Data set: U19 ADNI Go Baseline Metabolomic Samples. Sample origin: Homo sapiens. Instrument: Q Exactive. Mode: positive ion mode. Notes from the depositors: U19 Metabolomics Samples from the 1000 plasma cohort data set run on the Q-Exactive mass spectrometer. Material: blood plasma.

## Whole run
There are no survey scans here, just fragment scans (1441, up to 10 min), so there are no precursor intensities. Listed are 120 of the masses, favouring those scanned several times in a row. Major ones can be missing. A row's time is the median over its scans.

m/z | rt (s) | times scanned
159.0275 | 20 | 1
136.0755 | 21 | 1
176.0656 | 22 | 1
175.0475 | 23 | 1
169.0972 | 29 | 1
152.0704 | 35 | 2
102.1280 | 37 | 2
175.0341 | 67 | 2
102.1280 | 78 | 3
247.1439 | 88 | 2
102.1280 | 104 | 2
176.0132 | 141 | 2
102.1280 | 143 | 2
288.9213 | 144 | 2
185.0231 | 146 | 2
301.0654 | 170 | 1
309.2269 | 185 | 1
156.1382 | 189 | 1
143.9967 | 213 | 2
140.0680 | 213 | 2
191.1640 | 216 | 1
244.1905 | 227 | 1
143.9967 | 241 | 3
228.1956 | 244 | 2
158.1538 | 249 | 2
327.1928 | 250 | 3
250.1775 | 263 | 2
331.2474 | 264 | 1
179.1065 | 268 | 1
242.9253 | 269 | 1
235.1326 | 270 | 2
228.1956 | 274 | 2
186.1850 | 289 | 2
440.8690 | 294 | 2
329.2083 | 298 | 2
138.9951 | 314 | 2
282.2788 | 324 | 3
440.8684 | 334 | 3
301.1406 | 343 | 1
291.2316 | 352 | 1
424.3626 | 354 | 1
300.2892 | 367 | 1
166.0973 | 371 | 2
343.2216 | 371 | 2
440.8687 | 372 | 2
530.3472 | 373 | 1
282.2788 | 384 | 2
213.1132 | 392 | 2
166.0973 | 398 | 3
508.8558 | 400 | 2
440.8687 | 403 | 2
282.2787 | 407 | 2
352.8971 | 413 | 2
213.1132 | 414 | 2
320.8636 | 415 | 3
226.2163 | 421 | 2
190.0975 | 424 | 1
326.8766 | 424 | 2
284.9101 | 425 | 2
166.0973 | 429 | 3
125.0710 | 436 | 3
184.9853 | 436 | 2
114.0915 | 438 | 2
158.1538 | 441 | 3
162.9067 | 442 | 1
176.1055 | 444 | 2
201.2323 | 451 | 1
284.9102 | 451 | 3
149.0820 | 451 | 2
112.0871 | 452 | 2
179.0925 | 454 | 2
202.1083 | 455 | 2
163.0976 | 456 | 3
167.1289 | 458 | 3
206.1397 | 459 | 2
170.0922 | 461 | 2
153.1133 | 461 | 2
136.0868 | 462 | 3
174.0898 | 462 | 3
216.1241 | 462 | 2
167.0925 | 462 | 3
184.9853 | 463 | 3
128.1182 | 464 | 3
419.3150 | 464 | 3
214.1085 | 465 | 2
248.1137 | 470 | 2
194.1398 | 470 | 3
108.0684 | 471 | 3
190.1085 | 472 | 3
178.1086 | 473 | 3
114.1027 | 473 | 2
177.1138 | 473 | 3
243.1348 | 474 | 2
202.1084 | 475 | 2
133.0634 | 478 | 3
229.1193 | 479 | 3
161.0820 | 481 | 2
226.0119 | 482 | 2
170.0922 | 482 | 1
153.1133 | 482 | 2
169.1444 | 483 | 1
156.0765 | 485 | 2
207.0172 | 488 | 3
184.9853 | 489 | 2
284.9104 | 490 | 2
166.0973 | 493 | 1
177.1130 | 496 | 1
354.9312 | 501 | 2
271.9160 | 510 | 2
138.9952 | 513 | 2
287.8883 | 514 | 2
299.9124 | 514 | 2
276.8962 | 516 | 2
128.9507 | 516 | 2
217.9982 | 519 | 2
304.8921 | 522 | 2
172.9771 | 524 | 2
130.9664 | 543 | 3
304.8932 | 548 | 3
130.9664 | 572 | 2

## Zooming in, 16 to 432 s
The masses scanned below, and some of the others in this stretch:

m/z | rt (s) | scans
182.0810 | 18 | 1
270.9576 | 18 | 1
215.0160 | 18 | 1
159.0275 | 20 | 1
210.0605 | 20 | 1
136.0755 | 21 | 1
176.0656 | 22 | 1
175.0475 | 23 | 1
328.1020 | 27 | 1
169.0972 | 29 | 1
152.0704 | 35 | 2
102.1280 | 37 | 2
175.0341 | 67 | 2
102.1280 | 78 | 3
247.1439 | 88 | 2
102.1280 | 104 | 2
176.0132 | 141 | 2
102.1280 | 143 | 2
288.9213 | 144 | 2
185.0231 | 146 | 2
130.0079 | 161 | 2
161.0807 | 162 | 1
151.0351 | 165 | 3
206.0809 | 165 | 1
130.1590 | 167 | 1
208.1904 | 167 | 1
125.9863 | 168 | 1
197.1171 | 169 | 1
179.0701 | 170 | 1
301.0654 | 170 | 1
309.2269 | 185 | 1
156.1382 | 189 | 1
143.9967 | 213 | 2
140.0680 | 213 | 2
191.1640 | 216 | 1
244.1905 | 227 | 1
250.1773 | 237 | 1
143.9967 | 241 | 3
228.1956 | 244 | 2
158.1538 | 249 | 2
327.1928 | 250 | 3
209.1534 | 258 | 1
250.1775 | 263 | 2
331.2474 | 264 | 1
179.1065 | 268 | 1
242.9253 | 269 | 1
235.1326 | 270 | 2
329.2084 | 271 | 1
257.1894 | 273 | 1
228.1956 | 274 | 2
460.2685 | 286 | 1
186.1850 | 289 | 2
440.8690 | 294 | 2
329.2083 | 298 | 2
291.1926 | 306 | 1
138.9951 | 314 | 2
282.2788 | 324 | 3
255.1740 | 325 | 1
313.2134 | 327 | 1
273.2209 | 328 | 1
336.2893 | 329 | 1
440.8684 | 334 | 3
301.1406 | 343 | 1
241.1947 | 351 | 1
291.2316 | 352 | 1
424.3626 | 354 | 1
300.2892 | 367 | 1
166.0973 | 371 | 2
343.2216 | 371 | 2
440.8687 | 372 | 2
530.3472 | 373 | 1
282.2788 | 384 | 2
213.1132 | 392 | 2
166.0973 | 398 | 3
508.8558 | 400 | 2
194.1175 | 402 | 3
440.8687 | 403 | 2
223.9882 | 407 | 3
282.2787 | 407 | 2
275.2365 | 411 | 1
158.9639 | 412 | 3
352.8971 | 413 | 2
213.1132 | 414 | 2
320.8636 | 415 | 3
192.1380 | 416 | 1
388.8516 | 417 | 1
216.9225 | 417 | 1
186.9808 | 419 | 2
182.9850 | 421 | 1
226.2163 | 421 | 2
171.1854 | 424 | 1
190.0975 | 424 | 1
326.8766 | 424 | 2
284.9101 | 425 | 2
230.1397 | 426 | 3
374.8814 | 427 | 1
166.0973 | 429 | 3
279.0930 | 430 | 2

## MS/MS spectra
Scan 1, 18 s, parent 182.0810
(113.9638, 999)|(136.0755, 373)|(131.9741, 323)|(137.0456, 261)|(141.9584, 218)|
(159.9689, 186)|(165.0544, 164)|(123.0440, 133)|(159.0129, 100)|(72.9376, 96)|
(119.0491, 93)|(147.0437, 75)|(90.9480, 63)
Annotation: Losses from the precursor: NH3 to 165.0544, CH2O2 to 136.0755. Composition C9H12NO3+; not identified further. Some main peaks are unassigned, so the spectrum may be mixed.

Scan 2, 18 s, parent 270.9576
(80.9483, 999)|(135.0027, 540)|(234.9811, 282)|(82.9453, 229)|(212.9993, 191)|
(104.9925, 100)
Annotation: Likely inorganic or metal-containing ion. A better scan would help confirm this.

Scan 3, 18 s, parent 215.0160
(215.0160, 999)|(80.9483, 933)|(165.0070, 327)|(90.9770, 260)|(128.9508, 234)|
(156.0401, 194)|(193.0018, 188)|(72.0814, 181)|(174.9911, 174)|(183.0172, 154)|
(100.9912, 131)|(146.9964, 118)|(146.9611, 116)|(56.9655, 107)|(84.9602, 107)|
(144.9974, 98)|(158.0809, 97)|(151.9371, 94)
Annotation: Ion formula probably C6H8NaO7+. A better scan would help confirm this. Some main peaks are unassigned, so the spectrum may be mixed.

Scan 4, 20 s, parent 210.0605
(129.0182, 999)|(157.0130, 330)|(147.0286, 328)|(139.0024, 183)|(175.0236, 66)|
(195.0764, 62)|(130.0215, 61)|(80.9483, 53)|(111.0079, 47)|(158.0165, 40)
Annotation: Assigned product ions: 157.0130 C6H5O5+, 129.0182 C5H5O4+. Level 2: Citric acid | C6H8O7 | [M+NH4]+ | O=C(O)CC(O)(CC(=O)O)C(=O)O Regioisomers cannot be ruled out by MS2.

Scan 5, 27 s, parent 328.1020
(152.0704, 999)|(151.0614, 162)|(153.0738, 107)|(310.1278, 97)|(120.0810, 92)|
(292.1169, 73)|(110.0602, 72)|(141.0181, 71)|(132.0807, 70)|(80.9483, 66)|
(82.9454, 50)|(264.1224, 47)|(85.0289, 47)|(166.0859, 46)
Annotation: [M+H]+ of C14H17NO8: Acetaminophen glucuronide, CC(=O)Nc1ccc(OC2OC(C(=O)O)C(O)C(O)C2O)cc1, or an isomer much like it. Class: Organooxygen compounds.
Chance of each structure for C14H17NO8 [M+H]+: Acetaminophen glucuronide, CC(=O)Nc1ccc(OC2OC(C(=O)O)C(O)C(O)C2O)cc1 (46%); CC(=O)Nc1ccc(OC(=O)C2OC(O)C(O)C(O)C2O)cc1 (5%); something else (49%)

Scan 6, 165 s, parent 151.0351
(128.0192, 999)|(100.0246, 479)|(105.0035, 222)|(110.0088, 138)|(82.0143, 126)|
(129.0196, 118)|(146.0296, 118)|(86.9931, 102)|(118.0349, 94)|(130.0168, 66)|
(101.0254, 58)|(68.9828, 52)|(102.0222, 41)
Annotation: Likely magnesium adduct ion: MgC5H7N2O2+.

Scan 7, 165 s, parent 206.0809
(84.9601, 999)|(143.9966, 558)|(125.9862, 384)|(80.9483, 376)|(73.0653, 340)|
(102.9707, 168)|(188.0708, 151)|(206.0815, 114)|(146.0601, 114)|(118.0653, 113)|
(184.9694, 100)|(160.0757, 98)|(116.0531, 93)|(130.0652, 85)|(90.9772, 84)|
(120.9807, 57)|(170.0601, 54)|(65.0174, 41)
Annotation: Losses from the precursor: H2O to 188.0708, C2H4O2 to 146.0601. Ion formula probably C11H12NO3+. Some main peaks are unassigned, so the spectrum may be mixed.

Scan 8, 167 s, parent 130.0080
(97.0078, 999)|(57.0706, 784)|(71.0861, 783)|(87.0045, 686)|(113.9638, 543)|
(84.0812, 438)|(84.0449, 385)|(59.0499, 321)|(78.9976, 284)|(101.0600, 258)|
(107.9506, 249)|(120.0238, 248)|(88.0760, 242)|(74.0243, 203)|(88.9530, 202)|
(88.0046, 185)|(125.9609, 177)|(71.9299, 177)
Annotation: No confident formula. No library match.

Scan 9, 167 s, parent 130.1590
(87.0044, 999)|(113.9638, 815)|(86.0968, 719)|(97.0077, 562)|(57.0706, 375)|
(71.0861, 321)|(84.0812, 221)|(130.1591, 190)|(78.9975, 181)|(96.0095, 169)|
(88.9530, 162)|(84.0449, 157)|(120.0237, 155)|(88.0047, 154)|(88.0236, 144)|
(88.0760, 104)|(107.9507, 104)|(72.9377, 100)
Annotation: Losses from the precursor: C3H9N to 71.0861. Peaks explained: 86.0968 C5H12N+, 71.0861 C5H11+, 57.0706 C4H9+. Composition C8H20N+; not identified further. Some main peaks are unassigned, so the spectrum may be mixed.

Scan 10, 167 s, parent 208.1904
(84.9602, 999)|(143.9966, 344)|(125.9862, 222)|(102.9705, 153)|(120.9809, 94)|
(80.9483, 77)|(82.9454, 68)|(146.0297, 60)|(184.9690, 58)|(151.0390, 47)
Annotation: Ion formula probably C10H26NO3+. This ion alone may not settle the call. Some main peaks are unassigned, so the spectrum may be mixed.

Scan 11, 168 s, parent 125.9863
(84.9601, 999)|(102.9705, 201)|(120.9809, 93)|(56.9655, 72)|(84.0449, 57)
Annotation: Likely calcium adduct ion: CaC3H4NO2+.

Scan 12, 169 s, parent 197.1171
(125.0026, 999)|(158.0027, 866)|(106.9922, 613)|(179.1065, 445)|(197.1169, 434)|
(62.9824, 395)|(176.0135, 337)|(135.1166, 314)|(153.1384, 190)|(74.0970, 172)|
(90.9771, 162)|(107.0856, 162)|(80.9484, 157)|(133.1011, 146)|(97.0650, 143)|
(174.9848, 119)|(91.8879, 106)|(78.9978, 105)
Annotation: Losses from the precursor: H2O to 179.1065, CH2O2 + H2O to 133.1011. Composition C11H17O3+; not identified further. Some main peaks are unassigned, so the spectrum may be mixed.

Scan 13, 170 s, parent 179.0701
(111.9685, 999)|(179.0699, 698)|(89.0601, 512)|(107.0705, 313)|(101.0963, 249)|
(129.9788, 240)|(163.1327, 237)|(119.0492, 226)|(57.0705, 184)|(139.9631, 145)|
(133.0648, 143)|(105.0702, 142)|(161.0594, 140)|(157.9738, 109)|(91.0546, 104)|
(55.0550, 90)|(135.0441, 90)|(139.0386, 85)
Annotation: Losses from the precursor: H2O to 161.0594, CH2O2 to 133.0648, C2H4O2 to 119.0492, C2H2O3 to 105.0702. Ion formula probably C10H11O3+.

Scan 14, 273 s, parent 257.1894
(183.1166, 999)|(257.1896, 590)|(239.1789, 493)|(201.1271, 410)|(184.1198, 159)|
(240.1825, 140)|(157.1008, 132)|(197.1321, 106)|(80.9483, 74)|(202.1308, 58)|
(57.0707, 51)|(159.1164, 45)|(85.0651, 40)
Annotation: Composition C18H25O+; not identified further.

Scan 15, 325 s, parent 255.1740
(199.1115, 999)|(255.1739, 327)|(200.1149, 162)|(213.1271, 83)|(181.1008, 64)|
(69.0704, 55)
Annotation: Ion formula probably C18H23O+.

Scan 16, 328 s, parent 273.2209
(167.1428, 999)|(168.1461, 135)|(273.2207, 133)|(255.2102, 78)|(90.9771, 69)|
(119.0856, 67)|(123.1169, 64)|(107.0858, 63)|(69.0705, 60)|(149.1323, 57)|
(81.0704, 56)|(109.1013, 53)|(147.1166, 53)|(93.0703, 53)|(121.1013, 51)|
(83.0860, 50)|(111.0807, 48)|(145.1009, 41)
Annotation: Composition C19H29O+; not identified further.

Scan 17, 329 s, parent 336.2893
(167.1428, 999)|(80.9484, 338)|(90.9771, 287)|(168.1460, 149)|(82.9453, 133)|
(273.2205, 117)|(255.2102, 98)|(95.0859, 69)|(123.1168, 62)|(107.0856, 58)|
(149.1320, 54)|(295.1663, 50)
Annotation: Composition C21H38NO2+; not identified further.

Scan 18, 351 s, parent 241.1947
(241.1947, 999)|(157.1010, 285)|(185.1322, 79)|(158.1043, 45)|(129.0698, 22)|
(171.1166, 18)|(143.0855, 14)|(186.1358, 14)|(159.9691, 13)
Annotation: Peaks explained: 185.1322 C14H17+, 157.1010 C12H13+, 129.0698 C10H9+. Composition C18H25+; not identified further.

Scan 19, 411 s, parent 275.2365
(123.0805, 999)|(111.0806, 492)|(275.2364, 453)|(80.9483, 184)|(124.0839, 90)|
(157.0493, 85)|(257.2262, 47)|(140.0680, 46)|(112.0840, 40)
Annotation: Likely formula C19H30O ([M+H]+, ion C19H31O+).
Chance of each structure for C19H30O [M+H]+: CCC1=C2CCC3C(C)(C)CCCC3(C)C2CCC1=O (10%); C=C1C(=O)CCC2C1(C)CCC1C(C)(C)CCCC12C (8%); CC12CCCC1C1CCC3=C(O)CCCC3(C)C1CC2 (3%); CC12CCC3C(CCC4CCCCC43C)C1CC=C2O (3%); something else (76%)

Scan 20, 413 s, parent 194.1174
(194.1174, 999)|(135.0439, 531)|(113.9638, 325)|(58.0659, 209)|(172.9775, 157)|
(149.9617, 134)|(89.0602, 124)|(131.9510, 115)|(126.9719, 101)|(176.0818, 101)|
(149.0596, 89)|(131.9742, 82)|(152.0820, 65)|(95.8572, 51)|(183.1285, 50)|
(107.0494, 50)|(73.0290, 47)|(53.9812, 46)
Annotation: Losses from the precursor: C2H7N to 149.0596, C3H9N to 135.0439. Composition C11H16NO2+; not identified further. A better scan would help confirm this.

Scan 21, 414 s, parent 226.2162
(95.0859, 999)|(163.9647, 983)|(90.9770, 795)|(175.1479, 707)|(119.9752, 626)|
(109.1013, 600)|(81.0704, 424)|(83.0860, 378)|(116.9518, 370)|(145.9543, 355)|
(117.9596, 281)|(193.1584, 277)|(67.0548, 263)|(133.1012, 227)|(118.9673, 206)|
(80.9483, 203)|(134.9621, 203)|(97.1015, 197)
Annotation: Composition C14H28NO+; not identified further. A better scan would help confirm this. Some main peaks are unassigned, so the spectrum may be mixed.

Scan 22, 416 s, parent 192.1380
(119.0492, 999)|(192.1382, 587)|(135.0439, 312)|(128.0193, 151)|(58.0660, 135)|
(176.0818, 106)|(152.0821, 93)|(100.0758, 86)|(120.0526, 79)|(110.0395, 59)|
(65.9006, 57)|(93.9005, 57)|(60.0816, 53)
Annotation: Likely DEET, CCN(CC)C(=O)c1cccc(C)c1 (C12H17NO, [M+H]+). A better scan would help confirm this.
Chance of each structure for C12H17NO [M+H]+: DEET, CCN(CC)C(=O)c1cccc(C)c1 (81%); N,N-diethyl-4-methylbenzamide, CCN(CC)C(=O)c1ccc(C)cc1 (4%); something else (15%)

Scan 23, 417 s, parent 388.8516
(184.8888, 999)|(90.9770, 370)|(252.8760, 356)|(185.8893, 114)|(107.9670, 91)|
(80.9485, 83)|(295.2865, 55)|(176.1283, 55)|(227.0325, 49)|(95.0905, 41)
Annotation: Likely inorganic or metal-containing ion.

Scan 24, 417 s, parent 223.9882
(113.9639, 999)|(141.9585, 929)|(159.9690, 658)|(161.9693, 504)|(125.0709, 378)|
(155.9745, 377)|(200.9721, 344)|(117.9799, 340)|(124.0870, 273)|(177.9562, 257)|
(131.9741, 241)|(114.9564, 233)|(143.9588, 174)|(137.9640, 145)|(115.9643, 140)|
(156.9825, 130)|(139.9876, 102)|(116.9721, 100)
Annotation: Likely inorganic or metal-containing ion.

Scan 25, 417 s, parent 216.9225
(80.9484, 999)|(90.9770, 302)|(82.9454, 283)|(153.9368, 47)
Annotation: Likely salt cluster ion: C2O2ClF3Na3+.

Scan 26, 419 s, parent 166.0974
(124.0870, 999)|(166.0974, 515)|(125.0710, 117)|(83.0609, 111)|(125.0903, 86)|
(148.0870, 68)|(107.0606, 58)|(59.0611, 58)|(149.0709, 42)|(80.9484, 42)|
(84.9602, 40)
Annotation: Losses from the precursor: C2H2O to 124.0870. Likely formula C8H11N3O ([M+H]+, ion C8H12N3O+).
Chance of each structure for C8H11N3O [M+H]+: N-(2,5-dimethylpyrimidin-4-yl)acetamide, CC(=O)Nc1nc(C)ncc1C (in silico) (9%); CC(=O)Nc1cnc(C)nc1C (in silico) (4%); CC(=O)Nc1nc(C)cnc1C (in silico) (4%); something else (83%)

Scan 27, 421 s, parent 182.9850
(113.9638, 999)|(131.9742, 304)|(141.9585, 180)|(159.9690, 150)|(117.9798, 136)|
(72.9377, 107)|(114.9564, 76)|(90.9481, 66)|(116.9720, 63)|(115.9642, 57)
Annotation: Likely inorganic or metal-containing ion.

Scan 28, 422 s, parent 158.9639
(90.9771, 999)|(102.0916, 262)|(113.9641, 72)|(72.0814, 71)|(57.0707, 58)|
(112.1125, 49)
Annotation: Likely salt cluster ion.

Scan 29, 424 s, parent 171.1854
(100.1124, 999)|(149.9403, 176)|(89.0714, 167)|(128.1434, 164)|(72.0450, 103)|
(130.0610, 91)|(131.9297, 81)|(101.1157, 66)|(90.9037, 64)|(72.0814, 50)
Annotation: Likely formula C10H22N2 ([M+H]+, ion C10H23N2+).

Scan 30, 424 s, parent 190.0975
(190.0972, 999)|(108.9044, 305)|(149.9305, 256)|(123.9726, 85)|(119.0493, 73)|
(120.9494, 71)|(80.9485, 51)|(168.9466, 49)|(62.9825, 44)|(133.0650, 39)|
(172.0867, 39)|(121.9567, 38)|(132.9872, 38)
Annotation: Likely inorganic or metal-containing ion. A better scan would help confirm this.

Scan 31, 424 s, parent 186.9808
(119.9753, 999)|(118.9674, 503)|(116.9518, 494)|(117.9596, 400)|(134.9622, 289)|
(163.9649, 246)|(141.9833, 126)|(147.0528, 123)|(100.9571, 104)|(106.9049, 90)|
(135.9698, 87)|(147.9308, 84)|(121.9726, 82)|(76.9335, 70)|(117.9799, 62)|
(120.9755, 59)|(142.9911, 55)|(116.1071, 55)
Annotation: Likely inorganic or metal-containing ion.

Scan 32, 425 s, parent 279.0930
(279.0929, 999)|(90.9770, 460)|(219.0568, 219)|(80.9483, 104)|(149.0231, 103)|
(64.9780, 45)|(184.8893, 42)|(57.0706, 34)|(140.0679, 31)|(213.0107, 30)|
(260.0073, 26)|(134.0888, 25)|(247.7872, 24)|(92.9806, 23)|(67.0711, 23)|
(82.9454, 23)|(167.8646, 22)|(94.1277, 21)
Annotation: Ion formula probably C18H16OP+. A better scan would help confirm this.

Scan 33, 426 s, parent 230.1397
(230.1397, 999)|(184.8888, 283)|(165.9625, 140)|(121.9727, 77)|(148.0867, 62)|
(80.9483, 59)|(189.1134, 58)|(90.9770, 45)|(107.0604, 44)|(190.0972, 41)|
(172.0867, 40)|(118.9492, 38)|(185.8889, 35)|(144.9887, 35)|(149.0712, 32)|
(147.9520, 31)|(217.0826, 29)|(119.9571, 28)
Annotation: Ion formula probably C12H16N5+. The call may need more than this one scan.

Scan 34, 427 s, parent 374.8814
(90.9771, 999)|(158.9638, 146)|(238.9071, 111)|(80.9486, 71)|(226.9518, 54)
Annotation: Likely inorganic or metal-containing ion.

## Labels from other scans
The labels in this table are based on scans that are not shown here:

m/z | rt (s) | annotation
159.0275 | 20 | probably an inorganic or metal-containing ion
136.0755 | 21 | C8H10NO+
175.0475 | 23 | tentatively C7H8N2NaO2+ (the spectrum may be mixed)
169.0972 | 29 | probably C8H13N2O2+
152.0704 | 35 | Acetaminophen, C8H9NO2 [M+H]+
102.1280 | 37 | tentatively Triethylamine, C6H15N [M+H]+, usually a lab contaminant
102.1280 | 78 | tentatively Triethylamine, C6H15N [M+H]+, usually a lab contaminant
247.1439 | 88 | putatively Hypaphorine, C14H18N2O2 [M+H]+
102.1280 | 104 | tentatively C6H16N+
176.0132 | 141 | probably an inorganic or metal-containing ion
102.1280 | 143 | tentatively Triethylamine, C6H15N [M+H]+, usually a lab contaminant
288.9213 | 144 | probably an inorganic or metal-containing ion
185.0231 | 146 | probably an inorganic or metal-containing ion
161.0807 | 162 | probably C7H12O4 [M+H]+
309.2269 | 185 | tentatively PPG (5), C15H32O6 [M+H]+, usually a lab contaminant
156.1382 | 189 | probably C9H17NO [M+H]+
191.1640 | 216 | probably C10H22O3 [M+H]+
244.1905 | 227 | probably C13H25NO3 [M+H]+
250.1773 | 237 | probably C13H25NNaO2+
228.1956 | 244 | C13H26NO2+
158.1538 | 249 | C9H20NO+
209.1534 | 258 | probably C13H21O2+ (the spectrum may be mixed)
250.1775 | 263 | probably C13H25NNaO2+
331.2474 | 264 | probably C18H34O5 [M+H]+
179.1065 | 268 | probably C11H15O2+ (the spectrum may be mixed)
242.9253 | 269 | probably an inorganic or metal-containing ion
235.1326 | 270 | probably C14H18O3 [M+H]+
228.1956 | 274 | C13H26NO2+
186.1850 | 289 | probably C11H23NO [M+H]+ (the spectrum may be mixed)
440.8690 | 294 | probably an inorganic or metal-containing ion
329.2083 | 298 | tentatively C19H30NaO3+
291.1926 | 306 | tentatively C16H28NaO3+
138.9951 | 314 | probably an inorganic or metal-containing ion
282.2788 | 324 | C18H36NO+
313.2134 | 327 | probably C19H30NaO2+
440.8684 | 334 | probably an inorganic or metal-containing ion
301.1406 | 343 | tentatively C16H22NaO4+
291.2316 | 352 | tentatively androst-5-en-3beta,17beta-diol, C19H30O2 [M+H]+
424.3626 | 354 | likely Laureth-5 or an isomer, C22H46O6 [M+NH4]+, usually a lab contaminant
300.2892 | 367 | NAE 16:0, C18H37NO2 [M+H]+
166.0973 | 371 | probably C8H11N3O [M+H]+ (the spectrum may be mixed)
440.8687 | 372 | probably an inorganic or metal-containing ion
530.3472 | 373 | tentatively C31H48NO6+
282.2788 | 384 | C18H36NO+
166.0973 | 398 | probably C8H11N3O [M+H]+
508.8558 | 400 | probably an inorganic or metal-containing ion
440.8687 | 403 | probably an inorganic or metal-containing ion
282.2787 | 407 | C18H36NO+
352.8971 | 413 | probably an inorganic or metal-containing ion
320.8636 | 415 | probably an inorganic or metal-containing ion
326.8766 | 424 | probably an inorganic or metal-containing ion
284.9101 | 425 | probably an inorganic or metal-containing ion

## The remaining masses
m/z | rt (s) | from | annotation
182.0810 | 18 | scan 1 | probably C9H12NO3+ (the spectrum may be mixed)
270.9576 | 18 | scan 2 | probably an inorganic or metal-containing ion
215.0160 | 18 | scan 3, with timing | probably [M+Na]+ of the molecule that gives 210.0605 (putatively Citric acid)
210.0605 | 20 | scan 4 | putatively Citric acid, C6H8O7 [M+NH4]+
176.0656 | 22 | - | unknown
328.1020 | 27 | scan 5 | Acetaminophen glucuronide or an isomer, C14H17NO8 [M+H]+
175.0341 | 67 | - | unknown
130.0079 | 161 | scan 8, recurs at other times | unknown (perhaps background, or a peak's tail)
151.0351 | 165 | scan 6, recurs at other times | probably a magnesium adduct ion (perhaps background, or a peak's tail)
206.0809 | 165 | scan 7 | tentatively C11H12NO3+ (the spectrum may be mixed)
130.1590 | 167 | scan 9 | probably C8H20N+ (the spectrum may be mixed)
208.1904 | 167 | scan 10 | tentatively C10H26NO3+ (the spectrum may be mixed)
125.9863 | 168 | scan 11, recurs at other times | probably a calcium adduct ion (perhaps background, or a peak's tail)
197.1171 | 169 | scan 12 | probably C11H17O3+ (the spectrum may be mixed)
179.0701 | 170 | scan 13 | tentatively C10H11O3+
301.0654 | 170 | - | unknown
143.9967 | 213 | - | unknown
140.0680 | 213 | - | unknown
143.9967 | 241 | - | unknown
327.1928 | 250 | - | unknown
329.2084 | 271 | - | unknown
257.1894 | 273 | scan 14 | C18H25O+
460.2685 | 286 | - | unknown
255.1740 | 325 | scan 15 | tentatively C18H23O+
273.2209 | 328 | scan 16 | C19H29O+
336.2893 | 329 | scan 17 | C21H38NO2+
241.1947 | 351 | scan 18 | C18H25+
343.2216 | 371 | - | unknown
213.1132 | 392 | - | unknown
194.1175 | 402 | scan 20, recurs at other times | probably C11H16NO2+ (perhaps background, or a peak's tail)
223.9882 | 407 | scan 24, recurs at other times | probably an inorganic or metal-containing ion (perhaps background, or a peak's tail)
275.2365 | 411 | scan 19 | probably C19H30O [M+H]+
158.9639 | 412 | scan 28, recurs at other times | probably a salt cluster ion (perhaps background, or a peak's tail)
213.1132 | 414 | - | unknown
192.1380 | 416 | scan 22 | likely DEET, C12H17NO [M+H]+
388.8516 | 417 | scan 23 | probably an inorganic or metal-containing ion
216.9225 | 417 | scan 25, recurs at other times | probably a salt cluster ion (perhaps background, or a peak's tail)
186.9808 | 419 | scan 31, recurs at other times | probably an inorganic or metal-containing ion (perhaps background, or a peak's tail)
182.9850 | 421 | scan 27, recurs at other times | probably an inorganic or metal-containing ion (perhaps background, or a peak's tail)
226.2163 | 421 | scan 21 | probably C14H28NO+ (the spectrum may be mixed)
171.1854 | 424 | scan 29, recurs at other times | probably C10H22N2 [M+H]+ (perhaps background, or a peak's tail)
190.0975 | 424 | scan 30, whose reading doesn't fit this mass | unknown
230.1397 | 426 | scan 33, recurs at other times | tentatively C12H16N5+ (perhaps background, or a peak's tail)
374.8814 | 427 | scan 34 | probably an inorganic or metal-containing ion
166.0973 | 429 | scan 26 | probably C8H11N3O [M+H]+
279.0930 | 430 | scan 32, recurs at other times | tentatively C18H16OP+ (perhaps background, or a peak's tail)

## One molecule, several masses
- At 20 s, 2 masses probably come from one molecule, putatively Citric acid (C6H8O7): 210.0605 [M+NH4]+ and 215.0160 [M+Na]+.